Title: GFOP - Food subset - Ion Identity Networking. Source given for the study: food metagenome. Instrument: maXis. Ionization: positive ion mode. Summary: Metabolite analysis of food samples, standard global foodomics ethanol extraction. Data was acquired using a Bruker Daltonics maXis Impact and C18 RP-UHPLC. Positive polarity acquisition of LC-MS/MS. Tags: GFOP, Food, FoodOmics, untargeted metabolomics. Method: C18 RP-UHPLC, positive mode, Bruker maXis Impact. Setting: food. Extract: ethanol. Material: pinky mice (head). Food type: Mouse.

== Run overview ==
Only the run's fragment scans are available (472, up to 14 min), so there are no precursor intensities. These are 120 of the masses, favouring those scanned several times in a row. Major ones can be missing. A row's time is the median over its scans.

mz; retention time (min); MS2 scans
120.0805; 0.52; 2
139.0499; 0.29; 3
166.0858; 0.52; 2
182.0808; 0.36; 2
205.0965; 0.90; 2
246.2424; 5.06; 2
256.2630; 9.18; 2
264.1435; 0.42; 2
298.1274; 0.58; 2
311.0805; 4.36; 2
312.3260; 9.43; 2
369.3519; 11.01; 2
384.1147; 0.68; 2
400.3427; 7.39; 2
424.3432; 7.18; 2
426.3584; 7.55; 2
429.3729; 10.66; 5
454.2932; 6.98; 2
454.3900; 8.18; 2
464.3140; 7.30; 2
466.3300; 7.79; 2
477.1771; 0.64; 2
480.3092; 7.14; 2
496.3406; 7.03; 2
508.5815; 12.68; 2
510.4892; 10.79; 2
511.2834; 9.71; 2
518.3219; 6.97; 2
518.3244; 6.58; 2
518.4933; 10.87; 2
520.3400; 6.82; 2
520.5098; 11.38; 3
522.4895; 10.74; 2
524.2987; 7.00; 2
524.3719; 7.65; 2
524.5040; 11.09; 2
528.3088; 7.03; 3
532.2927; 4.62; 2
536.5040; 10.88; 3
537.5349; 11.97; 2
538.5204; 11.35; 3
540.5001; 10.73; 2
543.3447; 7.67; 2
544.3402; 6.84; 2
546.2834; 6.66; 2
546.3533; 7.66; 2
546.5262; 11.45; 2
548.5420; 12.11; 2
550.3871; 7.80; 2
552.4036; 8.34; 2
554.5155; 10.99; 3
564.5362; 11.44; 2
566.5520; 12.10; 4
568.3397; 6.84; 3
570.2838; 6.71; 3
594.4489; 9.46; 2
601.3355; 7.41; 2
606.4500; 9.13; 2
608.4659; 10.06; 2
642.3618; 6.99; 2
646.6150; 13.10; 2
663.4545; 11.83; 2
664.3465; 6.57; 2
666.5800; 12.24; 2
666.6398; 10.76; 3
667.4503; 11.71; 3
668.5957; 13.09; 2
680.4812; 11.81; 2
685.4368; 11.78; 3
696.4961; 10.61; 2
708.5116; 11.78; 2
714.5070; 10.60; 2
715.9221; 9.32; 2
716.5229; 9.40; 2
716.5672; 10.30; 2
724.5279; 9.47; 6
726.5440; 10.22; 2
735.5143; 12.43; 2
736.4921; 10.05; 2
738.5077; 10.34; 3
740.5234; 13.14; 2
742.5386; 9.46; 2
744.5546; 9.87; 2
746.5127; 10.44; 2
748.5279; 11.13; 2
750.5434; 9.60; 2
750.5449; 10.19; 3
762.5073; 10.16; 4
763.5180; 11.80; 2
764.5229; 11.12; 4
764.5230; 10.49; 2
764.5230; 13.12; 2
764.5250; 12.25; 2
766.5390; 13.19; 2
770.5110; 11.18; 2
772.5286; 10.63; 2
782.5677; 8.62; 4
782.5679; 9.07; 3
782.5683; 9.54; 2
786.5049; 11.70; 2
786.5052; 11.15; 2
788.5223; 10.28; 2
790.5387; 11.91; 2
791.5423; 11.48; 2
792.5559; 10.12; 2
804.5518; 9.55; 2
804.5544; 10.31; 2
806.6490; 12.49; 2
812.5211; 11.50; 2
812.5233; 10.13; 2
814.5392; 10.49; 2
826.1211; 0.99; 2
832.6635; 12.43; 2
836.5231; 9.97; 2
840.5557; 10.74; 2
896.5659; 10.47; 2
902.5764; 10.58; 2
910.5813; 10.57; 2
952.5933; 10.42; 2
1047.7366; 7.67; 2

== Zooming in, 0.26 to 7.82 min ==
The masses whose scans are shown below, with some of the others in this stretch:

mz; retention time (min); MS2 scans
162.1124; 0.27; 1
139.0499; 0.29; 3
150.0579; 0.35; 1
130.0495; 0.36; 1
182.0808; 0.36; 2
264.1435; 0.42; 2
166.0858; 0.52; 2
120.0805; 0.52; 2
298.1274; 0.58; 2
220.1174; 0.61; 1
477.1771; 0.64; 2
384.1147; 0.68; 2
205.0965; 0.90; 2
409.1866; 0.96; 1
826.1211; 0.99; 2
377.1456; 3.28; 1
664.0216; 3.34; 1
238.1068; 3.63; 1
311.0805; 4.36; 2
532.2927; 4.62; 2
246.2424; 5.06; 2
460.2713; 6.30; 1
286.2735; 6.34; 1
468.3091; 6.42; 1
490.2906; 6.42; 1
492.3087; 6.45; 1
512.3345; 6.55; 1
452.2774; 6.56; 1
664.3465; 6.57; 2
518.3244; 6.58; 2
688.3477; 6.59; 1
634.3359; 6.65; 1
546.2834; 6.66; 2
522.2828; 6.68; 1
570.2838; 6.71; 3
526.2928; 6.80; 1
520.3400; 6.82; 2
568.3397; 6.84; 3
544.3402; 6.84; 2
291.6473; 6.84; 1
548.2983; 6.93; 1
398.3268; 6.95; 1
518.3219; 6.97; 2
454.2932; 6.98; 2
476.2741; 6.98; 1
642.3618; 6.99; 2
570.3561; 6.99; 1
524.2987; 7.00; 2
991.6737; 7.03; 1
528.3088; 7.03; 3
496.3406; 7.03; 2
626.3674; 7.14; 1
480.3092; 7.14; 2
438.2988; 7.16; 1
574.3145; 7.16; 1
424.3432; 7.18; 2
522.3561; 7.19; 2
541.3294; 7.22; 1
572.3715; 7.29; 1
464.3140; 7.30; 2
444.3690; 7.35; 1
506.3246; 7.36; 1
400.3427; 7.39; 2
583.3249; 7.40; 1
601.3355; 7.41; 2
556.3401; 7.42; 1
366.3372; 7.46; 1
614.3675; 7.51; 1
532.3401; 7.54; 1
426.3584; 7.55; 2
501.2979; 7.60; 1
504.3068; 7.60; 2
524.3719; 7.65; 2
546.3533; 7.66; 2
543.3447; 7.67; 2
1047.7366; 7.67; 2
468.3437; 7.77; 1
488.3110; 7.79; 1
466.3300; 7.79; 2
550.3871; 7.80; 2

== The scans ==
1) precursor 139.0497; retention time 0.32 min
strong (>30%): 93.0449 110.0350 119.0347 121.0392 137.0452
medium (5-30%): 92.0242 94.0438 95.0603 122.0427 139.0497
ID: [M+H]+ of C6H6N2O2, probably Urocanic acid, O=C(O)C=Cc1cnc[nH]1.
Chance of each structure for C6H6N2O2 [M+H]+: Urocanic acid, O=C(O)C=Cc1cnc[nH]1 (0.83); 2-(1H-pyrimidin-6-ylidene)acetic acid, O=C(O)C=C1C=CN=CN1 (0.06); something else (0.11)
Fragment ions: 121.0392 C6H5N2O+ (H2O lost); 95.0603 C5H7N2+ (CO2 lost); 93.0449 C5H5N2+ (CH2O2 lost)

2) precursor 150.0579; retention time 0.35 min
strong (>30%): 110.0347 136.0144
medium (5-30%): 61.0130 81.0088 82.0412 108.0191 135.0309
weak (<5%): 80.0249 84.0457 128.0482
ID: Ion formula probably C5H12NO2S+. Some main peaks are unassigned, so the spectrum may be mixed.

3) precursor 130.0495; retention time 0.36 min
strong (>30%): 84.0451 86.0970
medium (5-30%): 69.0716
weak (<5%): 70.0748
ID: Ion formula probably C5H8NO3+. This spectrum alone may not be enough to confirm it. Some main peaks are unassigned, so the spectrum may be mixed.

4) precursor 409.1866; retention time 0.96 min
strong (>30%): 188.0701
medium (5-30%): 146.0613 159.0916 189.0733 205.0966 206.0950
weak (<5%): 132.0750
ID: Composition C22H25N4O4+; not identified further.
Fragment ions: 205.0966 C11H13N2O2+; 188.0701 C11H10NO2+; 159.0916 C10H11N2+

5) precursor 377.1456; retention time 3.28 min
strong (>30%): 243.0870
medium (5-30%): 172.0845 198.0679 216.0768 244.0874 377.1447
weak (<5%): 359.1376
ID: [M+H]+ of C17H20N4O6: Riboflavin, Cc1cc2nc3c(=O)[nH]c(=O)nc-3n(CC(O)C(O)C(O)CO)c2cc1C.
Chance of each structure for C17H20N4O6 [M+H]+: Riboflavin, Cc1cc2nc3c(=O)[nH]c(=O)nc-3n(CC(O)C(O)C(O)CO)c2cc1C (0.95); something else (0.05)
Fragment ions: 377.1447 precursor; 216.0768 C11H10N3O2+

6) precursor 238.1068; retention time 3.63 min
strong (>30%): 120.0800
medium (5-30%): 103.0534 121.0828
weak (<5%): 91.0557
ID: [M+H]+ of C12H15NO4: N-lactoyl-phenylalanine, CC(O)C(=O)NC(Cc1ccccc1)C(=O)O.
Chance of each structure for C12H15NO4 [M+H]+: N-lactoyl-phenylalanine, CC(O)C(=O)NC(Cc1ccccc1)C(=O)O (0.93); something else (0.07)
Fragment ions: 120.0800 C8H10N+ phenylalanine immonium; 103.0534 C8H7+

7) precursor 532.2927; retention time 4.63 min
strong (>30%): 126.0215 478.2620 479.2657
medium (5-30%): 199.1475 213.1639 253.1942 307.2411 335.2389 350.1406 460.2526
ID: C26H46NO8S+; most likely C26H45NO8S as [M+H]+. No structure assigned.
Chance of each structure for C26H45NO8S [M+H]+: CC(CC(O)C(=O)NCCS(=O)(=O)O)C1CCC2C3C(O)CC4CC(O)CCC4(C)C3CC(O)C12C (0.45); CC(CC(O)C(=O)NCCS(=O)(=O)O)C1CC(O)C2C3C(O)CC4CC(O)CCC4(C)C3CCC12C (0.07); something else (0.48)
Fragment ions: 478.2620 C26H40NO5S+ (3 H2O lost); 460.2526 C26H38NO4S+; 335.2389 C21H35OS+; 307.2411 C23H31+; 253.1942 C19H25+; 213.1639 C16H21+; 199.1475 C15H19+; 126.0215 C2H8NO3S+

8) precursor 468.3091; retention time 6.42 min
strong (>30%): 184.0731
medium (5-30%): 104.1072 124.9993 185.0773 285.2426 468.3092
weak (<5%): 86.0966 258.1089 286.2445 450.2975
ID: LPC 14:0, C22H46NO7P, [M+H]+; lysophosphatidylcholine by its class-specific fragments. The spectrum gives chain length, not branching or attachment site.
Fragment ions: 468.3092 precursor; 450.2975 C22H45NO6P+ (H2O lost); 285.2426 C17H33O3+; 124.9993 C2H6O4P+; 104.1072 C5H14NO+; 86.0966 C5H12N+

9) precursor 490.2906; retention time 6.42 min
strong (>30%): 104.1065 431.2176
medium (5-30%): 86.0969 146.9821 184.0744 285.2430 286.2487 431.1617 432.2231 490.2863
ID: Comes out with scan 8, and together they fit one molecule, C22H46NO7P, as [M+H]+ there and [M+Na]+ here. C22H46NO7P, seen as [M+Na]+: LPC 14:0. The spectrum gives chain length, not branching or attachment site.
Fragment ions: 490.2863 precursor; 431.2176 C19H37NaO7P+ (C3H9N lost); 285.2430 C17H33O3+; 146.9821 C2H5NaO4P+; 104.1065 C5H14NO+; 86.0969 C5H12N+

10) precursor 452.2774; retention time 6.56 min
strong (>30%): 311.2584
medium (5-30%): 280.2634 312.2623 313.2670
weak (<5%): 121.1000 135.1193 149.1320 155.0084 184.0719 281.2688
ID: Fragments are those of a lysophosphatidylethanolamine. Mass fits LPE 16:1, C21H42NO7P, as [M+H]+. Double-bond position and branching are not determined.
Fragment ions: 311.2584 C19H35O3+; 280.2634 C18H34NO+

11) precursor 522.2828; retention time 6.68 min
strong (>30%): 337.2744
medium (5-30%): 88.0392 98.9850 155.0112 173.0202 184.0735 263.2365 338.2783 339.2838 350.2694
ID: Composition C24H45NO9P+; not identified further.
Fragment ions: 350.2694 C21H36NO3+; 337.2744 C21H37O3+; 263.2365 C18H31O+; 173.0202 C3H10O6P+; 98.9850 H4O4P+; 88.0392 C3H6NO2+

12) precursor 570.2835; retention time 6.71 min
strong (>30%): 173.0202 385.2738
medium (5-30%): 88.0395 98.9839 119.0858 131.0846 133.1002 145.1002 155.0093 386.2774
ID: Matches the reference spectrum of LPS 22:6: C28H44NO9P, ion [M+H]+.
Fragment ions: 385.2738 C25H37O3+; 173.0202 C3H10O6P+; 155.0093 C3H8O5P+; 145.1002 C11H13+; 133.1002 C10H13+; 131.0846 C10H11+; 119.0858 C9H11+; 98.9839 H4O4P+

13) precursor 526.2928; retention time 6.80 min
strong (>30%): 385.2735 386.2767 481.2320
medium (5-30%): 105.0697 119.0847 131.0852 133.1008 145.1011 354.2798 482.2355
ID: [M+H]+ of LPE 22:6, C27H44NO7P (rule-based lipid annotation). Double-bond position and branching are not determined.
Fragment ions: 385.2735 C25H37O3+; 354.2798 C24H36NO+; 145.1011 C11H13+; 133.1008 C10H13+; 131.0852 C10H11+; 119.0847 C9H11+; 105.0697 C8H9+

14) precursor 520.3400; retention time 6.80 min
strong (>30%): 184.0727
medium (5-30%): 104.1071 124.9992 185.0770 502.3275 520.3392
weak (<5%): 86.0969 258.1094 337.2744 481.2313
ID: Level 3: LPC 18:2 | C26H50NO7P | [M+H]+. Double-bond position and branching are not determined.
Fragment ions: 520.3392 precursor; 502.3275 C26H49NO6P+ (H2O lost); 124.9992 C2H6O4P+; 104.1071 C5H14NO+

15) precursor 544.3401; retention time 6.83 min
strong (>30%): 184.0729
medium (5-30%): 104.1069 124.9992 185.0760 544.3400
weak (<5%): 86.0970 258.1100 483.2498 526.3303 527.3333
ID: Lipid: LPC 20:4 (C28H50NO7P, [M+H]+).
Fragment ions: 544.3400 precursor; 526.3303 C28H49NO6P+ (H2O lost); 124.9992 C2H6O4P+; 104.1069 C5H14NO+

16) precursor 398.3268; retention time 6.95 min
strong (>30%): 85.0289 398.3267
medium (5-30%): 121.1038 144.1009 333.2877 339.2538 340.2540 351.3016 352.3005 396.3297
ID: [M+H]+ of CAR 16:1, C23H43NO4 (rule-based lipid annotation). Double-bond position and branching are not determined.
Fragment ions: 398.3267 precursor; 339.2538 C20H35O4+ (C3H9N lost); 144.1009 C7H14NO2+; 85.0289 C4H5O2+

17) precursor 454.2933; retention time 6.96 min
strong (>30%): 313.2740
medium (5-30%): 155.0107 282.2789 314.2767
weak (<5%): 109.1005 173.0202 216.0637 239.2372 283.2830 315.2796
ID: [M+H]+ of LPE 16:0, C21H44NO7P (rule-based lipid annotation). The spectrum gives chain length, not branching or attachment site.
Fragment ions: 313.2740 C19H37O3+; 282.2789 C18H36NO+; 155.0107 C3H8O5P+

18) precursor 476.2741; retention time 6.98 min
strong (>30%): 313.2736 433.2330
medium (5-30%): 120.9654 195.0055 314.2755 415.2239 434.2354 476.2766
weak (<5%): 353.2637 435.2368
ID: Appears at about the same time as scan 17, and together they fit one molecule, C21H44NO7P, as [M+H]+ there and [M+Na]+ here. Lipid LPE 16:0 (C21H44NO7P, [M+Na]+), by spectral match. Branching and the place of the chain on the backbone are not determined.
Fragment ions: 476.2766 precursor; 433.2330 C19H39NaO7P+ (C2H5N lost); 313.2736 C19H37O3+

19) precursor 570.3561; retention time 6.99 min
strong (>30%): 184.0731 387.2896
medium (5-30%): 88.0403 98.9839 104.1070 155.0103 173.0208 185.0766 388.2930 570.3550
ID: Fragments are those of a lysophosphatidylcholine. Mass fits LPC 22:5, C30H52NO7P, as [M+H]+. Double-bond position and branching are not determined.
Fragment ions: 570.3550 precursor; 387.2896 C25H39O3+; 173.0208 C3H10O6P+; 155.0103 C3H8O5P+; 104.1070 C5H14NO+; 98.9839 H4O4P+

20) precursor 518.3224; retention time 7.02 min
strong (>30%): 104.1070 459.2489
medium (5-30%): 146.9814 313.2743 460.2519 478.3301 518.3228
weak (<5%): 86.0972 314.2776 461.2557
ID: Tentative: LPC 16:0 (C24H50NO7P, [M+Na]+).
Fragment ions: 459.2489 C21H41NaO7P+ (C3H9N lost); 313.2743 C19H37O3+; 146.9814 C2H5NaO4P+; 104.1070 C5H14NO+; 86.0972 C5H12N+

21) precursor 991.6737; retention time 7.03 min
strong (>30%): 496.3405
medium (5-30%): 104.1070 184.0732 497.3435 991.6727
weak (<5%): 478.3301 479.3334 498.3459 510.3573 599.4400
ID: Appears at about the same time as scan 20, and together they fit one molecule, C24H50NO7P, as [M+Na]+ there and [2M+H]+ here. So this ion is probably C48H101N2O14P2+.
Fragment ions: 991.6727 precursor; 104.1070 C5H14NO+

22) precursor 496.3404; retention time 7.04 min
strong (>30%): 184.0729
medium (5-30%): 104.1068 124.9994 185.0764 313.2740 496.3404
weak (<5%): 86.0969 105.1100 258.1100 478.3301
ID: Elutes with scan 20, and together they fit one molecule, C24H50NO7P, as [M+Na]+ there and [M+H]+ here. lysophosphatidylcholine; LPC 16:0; C24H50NO7P; [M+H]+.
Fragment ions: 496.3404 precursor; 478.3301 C24H49NO6P+ (H2O lost); 313.2740 C19H37O3+; 124.9994 C2H6O4P+; 104.1068 C5H14NO+; 86.0969 C5H12N+

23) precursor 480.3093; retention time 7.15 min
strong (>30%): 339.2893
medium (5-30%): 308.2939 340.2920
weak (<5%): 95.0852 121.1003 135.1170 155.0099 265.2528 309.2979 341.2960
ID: Level 3: LPE 18:1 | C23H46NO7P | [M+H]+. The chain is known only by its carbons and double bonds.
Fragment ions: 339.2893 C21H39O3+; 308.2939 C20H38NO+

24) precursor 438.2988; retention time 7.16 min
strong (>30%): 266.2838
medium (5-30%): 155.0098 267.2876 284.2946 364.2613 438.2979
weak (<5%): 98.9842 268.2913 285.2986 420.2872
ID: [M+H]+ of LPE O-16:1, C21H44NO6P; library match, given at the level the spectrum supports. Double-bond position and branching are not determined.
Fragment ions: 438.2979 precursor; 420.2872 C21H43NO5P+ (H2O lost); 364.2613 C18H39NO4P+ (C3H6O2 lost); 284.2946 C18H38NO+; 266.2838 C18H36N+; 155.0098 C3H8O5P+; 98.9842 H4O4P+

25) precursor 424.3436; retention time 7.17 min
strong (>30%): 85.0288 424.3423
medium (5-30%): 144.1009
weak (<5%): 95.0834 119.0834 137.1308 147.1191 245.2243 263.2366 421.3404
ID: Composition C25H46NO4+; not identified further. Class: Fatty Acyls. This scan alone may not settle the call.
Fragment ions: 424.3423 precursor; 263.2366 C18H31O+; 144.1009 C7H14NO2+; 85.0288 C4H5O2+

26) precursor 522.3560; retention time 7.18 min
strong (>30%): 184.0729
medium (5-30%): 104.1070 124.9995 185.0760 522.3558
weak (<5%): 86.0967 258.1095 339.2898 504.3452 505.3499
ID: Fragments are those of a lysophosphatidylcholine. Mass fits LPC 18:1, C26H52NO7P, as [M+H]+.
Fragment ions: 522.3558 precursor; 504.3452 C26H51NO6P+ (H2O lost); 339.2898 C21H39O3+; 124.9995 C2H6O4P+; 104.1070 C5H14NO+

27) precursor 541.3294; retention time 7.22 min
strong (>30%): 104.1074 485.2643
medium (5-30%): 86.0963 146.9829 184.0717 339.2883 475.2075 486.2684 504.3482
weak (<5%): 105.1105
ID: Precursor loses C4H8 to 485.2643. By mass alone: 104.1074 C5H14NO+, 86.0963 C5H12N+. Formula: undetermined. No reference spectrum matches.

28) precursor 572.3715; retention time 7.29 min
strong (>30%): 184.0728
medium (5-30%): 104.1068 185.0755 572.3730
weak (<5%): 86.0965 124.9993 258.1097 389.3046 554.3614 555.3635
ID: Lipid: LPC 22:4 (C30H54NO7P, [M+H]+). Double-bond position and branching are not determined.
Fragment ions: 572.3730 precursor; 554.3614 C30H53NO6P+ (H2O lost); 124.9993 C2H6O4P+; 104.1068 C5H14NO+

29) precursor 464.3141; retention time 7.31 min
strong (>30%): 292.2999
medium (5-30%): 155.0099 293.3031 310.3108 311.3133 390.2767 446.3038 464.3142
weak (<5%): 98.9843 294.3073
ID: C23H47NO6P+; most likely C23H46NO6P as [M+H]+. No structure assigned.
Chance of each structure for C23H46NO6P [M+H]+: CCCCCC=CCC=CCCCCCCCCNCCOP(=O)(O)OCC(O)CO (in silico) (0.14); something else (0.86)
Fragment ions: 464.3142 precursor; 446.3038 C23H45NO5P+ (H2O lost); 390.2767 C20H41NO4P+ (C3H6O2 lost); 310.3108 C20H40NO+; 292.2999 C20H38N+; 155.0099 C3H8O5P+

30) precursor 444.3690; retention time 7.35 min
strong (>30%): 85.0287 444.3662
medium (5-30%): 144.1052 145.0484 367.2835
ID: Composition C25H50NO5+; not identified further. Class: Fatty Acyls.
Fragment ions: 444.3662 precursor; 367.2835 C22H39O4+; 145.0484 C6H9O4+; 85.0287 C4H5O2+

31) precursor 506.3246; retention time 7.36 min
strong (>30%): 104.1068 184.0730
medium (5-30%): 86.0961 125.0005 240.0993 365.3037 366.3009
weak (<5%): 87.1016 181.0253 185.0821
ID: Composition C25H49NO7P+; not identified further.
Fragment ions: 366.3009 C22H40NO3+; 365.3037 C23H41O3+; 240.0993 C8H19NO5P+; 181.0253 C5H10O5P+; 125.0005 C2H6O4P+; 104.1068 C5H14NO+; 86.0961 C5H12N+

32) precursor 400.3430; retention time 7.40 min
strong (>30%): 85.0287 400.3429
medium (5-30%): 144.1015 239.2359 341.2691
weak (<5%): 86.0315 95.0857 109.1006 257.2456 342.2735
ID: Composition C23H46NO4+; not identified further.
Fragment ions: 400.3429 precursor; 341.2691 C20H37O4+ (C3H9N lost); 239.2359 C16H31O+; 144.1015 C7H14NO2+; 85.0287 C4H5O2+

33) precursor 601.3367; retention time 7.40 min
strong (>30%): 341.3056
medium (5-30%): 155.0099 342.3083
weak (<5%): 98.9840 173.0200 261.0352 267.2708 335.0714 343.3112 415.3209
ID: Probably LPI 18:0, C27H53O12P, as [M+H]+.
Fragment ions: 341.3056 C21H41O3+; 173.0200 C3H10O6P+; 155.0099 C3H8O5P+

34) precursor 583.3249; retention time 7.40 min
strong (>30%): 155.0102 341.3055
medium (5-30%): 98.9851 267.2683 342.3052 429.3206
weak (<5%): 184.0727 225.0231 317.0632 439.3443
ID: Probably LPI 18:0, C27H53O12P, as [M+H-H2O]+.
Fragment ions: 429.3206 C24H45O6+; 341.3055 C21H41O3+; 317.0632 C9H18O10P+; 267.2683 C18H35O+; 155.0102 C3H8O5P+

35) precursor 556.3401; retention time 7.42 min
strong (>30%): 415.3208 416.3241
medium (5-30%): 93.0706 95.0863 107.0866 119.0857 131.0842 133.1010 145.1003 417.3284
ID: Level 3: LPE 24:5 | C29H50NO7P | [M+H]+. The chain is known only by its carbons and double bonds.
Fragment ions: 415.3208 C27H43O3+; 145.1003 C11H13+; 133.1010 C10H13+; 119.0857 C9H11+; 95.0863 C7H11+; 93.0706 C7H9+

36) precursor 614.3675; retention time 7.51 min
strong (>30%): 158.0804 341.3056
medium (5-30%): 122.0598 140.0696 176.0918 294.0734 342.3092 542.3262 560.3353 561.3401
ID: Precursor loses 3 H2O to 560.3353. By mass alone: 122.0598 C7H8NO+. Formula: undetermined. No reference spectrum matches.

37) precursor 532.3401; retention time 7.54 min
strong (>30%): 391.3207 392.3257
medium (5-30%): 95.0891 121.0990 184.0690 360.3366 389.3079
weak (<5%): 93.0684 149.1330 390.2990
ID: Ion formula probably C27H51NO7P+. This scan alone may not settle the call.
Fragment ions: 391.3207 C25H43O3+; 390.2990 C24H40NO3+; 149.1330 C11H17+

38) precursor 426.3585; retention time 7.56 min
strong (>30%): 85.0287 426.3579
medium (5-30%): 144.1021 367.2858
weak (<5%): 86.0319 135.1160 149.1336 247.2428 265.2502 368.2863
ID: CAR 18:1, C25H47NO4, [M+H]+; acylcarnitine by its class-specific fragments. Double-bond position and branching are not determined.
Fragment ions: 426.3579 precursor; 247.2428 C18H31+; 144.1021 C7H14NO2+; 135.1160 C10H15+; 85.0287 C4H5O2+

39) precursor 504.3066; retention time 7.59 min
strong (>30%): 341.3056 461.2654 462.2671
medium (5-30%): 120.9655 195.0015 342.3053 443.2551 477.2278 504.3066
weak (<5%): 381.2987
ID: A weak lead: LPE 18:0, C23H48NO7P, [M+Na]+. This scan alone may not settle the call.
Fragment ions: 504.3066 precursor; 461.2654 C21H43NaO7P+ (C2H5N lost); 381.2987 C21H42NaO4+; 341.3056 C21H41O3+

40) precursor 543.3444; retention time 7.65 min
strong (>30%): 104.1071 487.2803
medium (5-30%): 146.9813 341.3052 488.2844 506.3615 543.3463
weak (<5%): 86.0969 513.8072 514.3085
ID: Precursor loses C4H8 to 487.2803. By mass alone: 104.1071 C5H14NO+. Formula: undetermined. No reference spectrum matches.

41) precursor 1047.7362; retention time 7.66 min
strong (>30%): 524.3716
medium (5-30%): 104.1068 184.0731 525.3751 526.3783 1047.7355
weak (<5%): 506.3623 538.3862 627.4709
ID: Composition C52H109N2O14P2+; not identified further. Some main peaks are unassigned, so the spectrum may be mixed.

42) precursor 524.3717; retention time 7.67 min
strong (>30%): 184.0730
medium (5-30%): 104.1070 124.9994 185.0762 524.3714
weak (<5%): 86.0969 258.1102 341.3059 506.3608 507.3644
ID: lysophosphatidylcholine; LPC 18:0; C26H54NO7P; [M+H]+.
Fragment ions: 524.3714 precursor; 506.3608 C26H53NO6P+ (H2O lost); 341.3059 C21H41O3+; 124.9994 C2H6O4P+; 104.1070 C5H14NO+

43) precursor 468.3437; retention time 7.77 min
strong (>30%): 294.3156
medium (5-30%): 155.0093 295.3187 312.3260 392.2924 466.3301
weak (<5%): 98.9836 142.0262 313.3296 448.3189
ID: Probably LPE O-18:0, C23H50NO6P, as [M+H]+.
Fragment ions: 392.2924 C20H43NO4P+ (C3H8O2 lost); 312.3260 C20H42NO+; 294.3156 C20H40N+; 155.0093 C3H8O5P+

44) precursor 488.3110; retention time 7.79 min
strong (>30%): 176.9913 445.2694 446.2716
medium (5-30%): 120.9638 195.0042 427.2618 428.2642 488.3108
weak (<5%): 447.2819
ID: Probably LPE O-18:1, C23H48NO6P, as [M+Na]+.
Fragment ions: 488.3108 precursor; 447.2819 C21H45NaO6P+ (C2H3N lost); 445.2694 C21H43NaO6P+ (C2H5N lost); 176.9913 C3H7NaO5P+

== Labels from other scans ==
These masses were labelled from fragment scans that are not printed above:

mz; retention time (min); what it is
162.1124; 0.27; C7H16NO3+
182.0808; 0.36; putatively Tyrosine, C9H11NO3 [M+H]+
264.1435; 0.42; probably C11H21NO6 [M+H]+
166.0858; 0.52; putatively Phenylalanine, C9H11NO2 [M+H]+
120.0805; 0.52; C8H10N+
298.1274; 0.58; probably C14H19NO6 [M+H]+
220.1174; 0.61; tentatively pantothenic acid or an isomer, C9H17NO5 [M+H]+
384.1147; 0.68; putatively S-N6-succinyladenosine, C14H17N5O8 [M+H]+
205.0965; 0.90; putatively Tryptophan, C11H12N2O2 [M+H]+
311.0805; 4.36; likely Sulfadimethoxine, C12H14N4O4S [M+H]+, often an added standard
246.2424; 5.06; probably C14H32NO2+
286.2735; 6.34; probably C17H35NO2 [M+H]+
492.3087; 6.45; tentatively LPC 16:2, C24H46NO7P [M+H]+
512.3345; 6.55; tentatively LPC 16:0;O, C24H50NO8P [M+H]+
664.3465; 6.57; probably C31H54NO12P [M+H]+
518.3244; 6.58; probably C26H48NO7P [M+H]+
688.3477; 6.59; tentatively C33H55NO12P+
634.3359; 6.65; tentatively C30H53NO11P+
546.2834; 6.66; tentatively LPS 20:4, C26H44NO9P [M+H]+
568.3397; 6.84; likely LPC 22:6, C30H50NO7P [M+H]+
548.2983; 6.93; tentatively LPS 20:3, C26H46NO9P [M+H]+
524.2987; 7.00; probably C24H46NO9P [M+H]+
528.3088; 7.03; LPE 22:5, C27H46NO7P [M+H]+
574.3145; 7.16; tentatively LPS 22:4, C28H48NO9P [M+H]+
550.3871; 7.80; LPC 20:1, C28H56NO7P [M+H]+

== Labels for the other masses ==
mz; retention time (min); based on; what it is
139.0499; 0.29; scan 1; likely Urocanic acid, C6H6N2O2 [M+H]+
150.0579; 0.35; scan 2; tentatively C5H12NO2S+ (the spectrum may be mixed)
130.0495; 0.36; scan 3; tentatively C5H8NO3+ (the spectrum may be mixed)
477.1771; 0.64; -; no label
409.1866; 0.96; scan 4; C22H25N4O4+
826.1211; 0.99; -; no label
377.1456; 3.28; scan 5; Riboflavin, C17H20N4O6 [M+H]+
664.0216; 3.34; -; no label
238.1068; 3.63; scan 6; N-lactoyl-phenylalanine, C12H15NO4 [M+H]+
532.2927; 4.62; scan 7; probably C26H45NO8S [M+H]+
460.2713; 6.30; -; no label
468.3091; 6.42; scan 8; LPC 14:0, C22H46NO7P [M+H]+
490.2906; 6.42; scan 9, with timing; probably [M+Na]+ of the molecule that gives 468.3091 (LPC 14:0)
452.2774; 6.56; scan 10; LPE 16:1, C21H42NO7P [M+H]+
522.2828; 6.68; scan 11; C24H45NO9P+
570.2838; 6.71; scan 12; putatively LPS 22:6, C28H44NO9P [M+H]+
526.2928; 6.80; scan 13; LPE 22:6, C27H44NO7P [M+H]+
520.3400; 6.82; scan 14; LPC 18:2, C26H50NO7P [M+H]+
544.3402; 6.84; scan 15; LPC 20:4, C28H50NO7P [M+H]+
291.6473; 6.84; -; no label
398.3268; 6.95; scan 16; CAR 16:1, C23H43NO4 [M+H]+
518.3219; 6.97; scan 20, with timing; probably [M+Na]+ of the molecule that gives 496.3406 (LPC 16:0)
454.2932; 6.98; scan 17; LPE 16:0, C21H44NO7P [M+H]+
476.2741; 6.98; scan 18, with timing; probably [M+Na]+ of the molecule that gives 454.2932 (LPE 16:0)
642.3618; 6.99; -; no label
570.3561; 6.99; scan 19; LPC 22:5, C30H52NO7P [M+H]+
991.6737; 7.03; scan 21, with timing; probably [2M+H]+ of the molecule that gives 496.3406 (LPC 16:0)
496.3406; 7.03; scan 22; LPC 16:0, C24H50NO7P [M+H]+
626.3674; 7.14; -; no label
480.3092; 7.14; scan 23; LPE 18:1, C23H46NO7P [M+H]+
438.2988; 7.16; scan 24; putatively LPE O-16:1, C21H44NO6P [M+H]+
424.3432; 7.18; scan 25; probably C25H46NO4+
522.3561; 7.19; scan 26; LPC 18:1, C26H52NO7P [M+H]+
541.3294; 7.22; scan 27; no label
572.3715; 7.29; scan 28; LPC 22:4, C30H54NO7P [M+H]+
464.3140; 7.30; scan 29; probably C23H46NO6P [M+H]+
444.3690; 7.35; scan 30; C25H50NO5+
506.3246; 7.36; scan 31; C25H49NO7P+
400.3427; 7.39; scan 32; C23H46NO4+
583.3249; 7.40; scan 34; likely LPI 18:0, C27H53O12P [M+H-H2O]+
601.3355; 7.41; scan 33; likely LPI 18:0, C27H53O12P [M+H]+
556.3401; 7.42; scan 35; LPE 24:5, C29H50NO7P [M+H]+
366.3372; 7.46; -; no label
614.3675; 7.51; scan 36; no label
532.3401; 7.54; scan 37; tentatively C27H51NO7P+
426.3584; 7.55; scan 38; CAR 18:1, C25H47NO4 [M+H]+
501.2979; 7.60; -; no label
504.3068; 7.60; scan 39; tentatively LPE 18:0, C23H48NO7P [M+Na]+
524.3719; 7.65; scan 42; LPC 18:0, C26H54NO7P [M+H]+
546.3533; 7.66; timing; probably [M+Na]+ of the molecule that gives 524.3719 (LPC 18:0)
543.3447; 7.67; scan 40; no label
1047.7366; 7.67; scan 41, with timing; probably [2M+H]+ of the molecule that gives 524.3719 (LPC 18:0)
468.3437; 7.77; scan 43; likely LPE O-18:0, C23H50NO6P [M+H]+
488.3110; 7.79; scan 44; likely LPE O-18:1, C23H48NO6P [M+Na]+
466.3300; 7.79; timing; probably [M+H]+ of the molecule that gives 488.3110 (likely LPE O-18:1)

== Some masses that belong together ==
- At 6.42 min, 2 masses probably come from one molecule, LPC 14:0 (C22H46NO7P): 468.3091 [M+H]+ and 490.2906 [M+Na]+.
- At 6.98 min, 2 masses probably come from one molecule, LPE 16:0 (C21H44NO7P): 454.2932 [M+H]+ and 476.2741 [M+Na]+.
- At 7.03 min, 3 masses probably come from one molecule, LPC 16:0 (C24H50NO7P): 496.3406 [M+H]+, 518.3219 [M+Na]+ and 991.6737 [2M+H]+.
- At 7.65 min, 3 masses probably come from one molecule, LPC 18:0 (C26H54NO7P): 524.3719 [M+H]+, 546.3533 [M+Na]+ and 1047.7366 [2M+H]+.
- At 7.79 min, 2 masses probably come from one molecule, likely LPE O-18:1 (C23H48NO6P): 488.3110 [M+Na]+ and 466.3300 [M+H]+.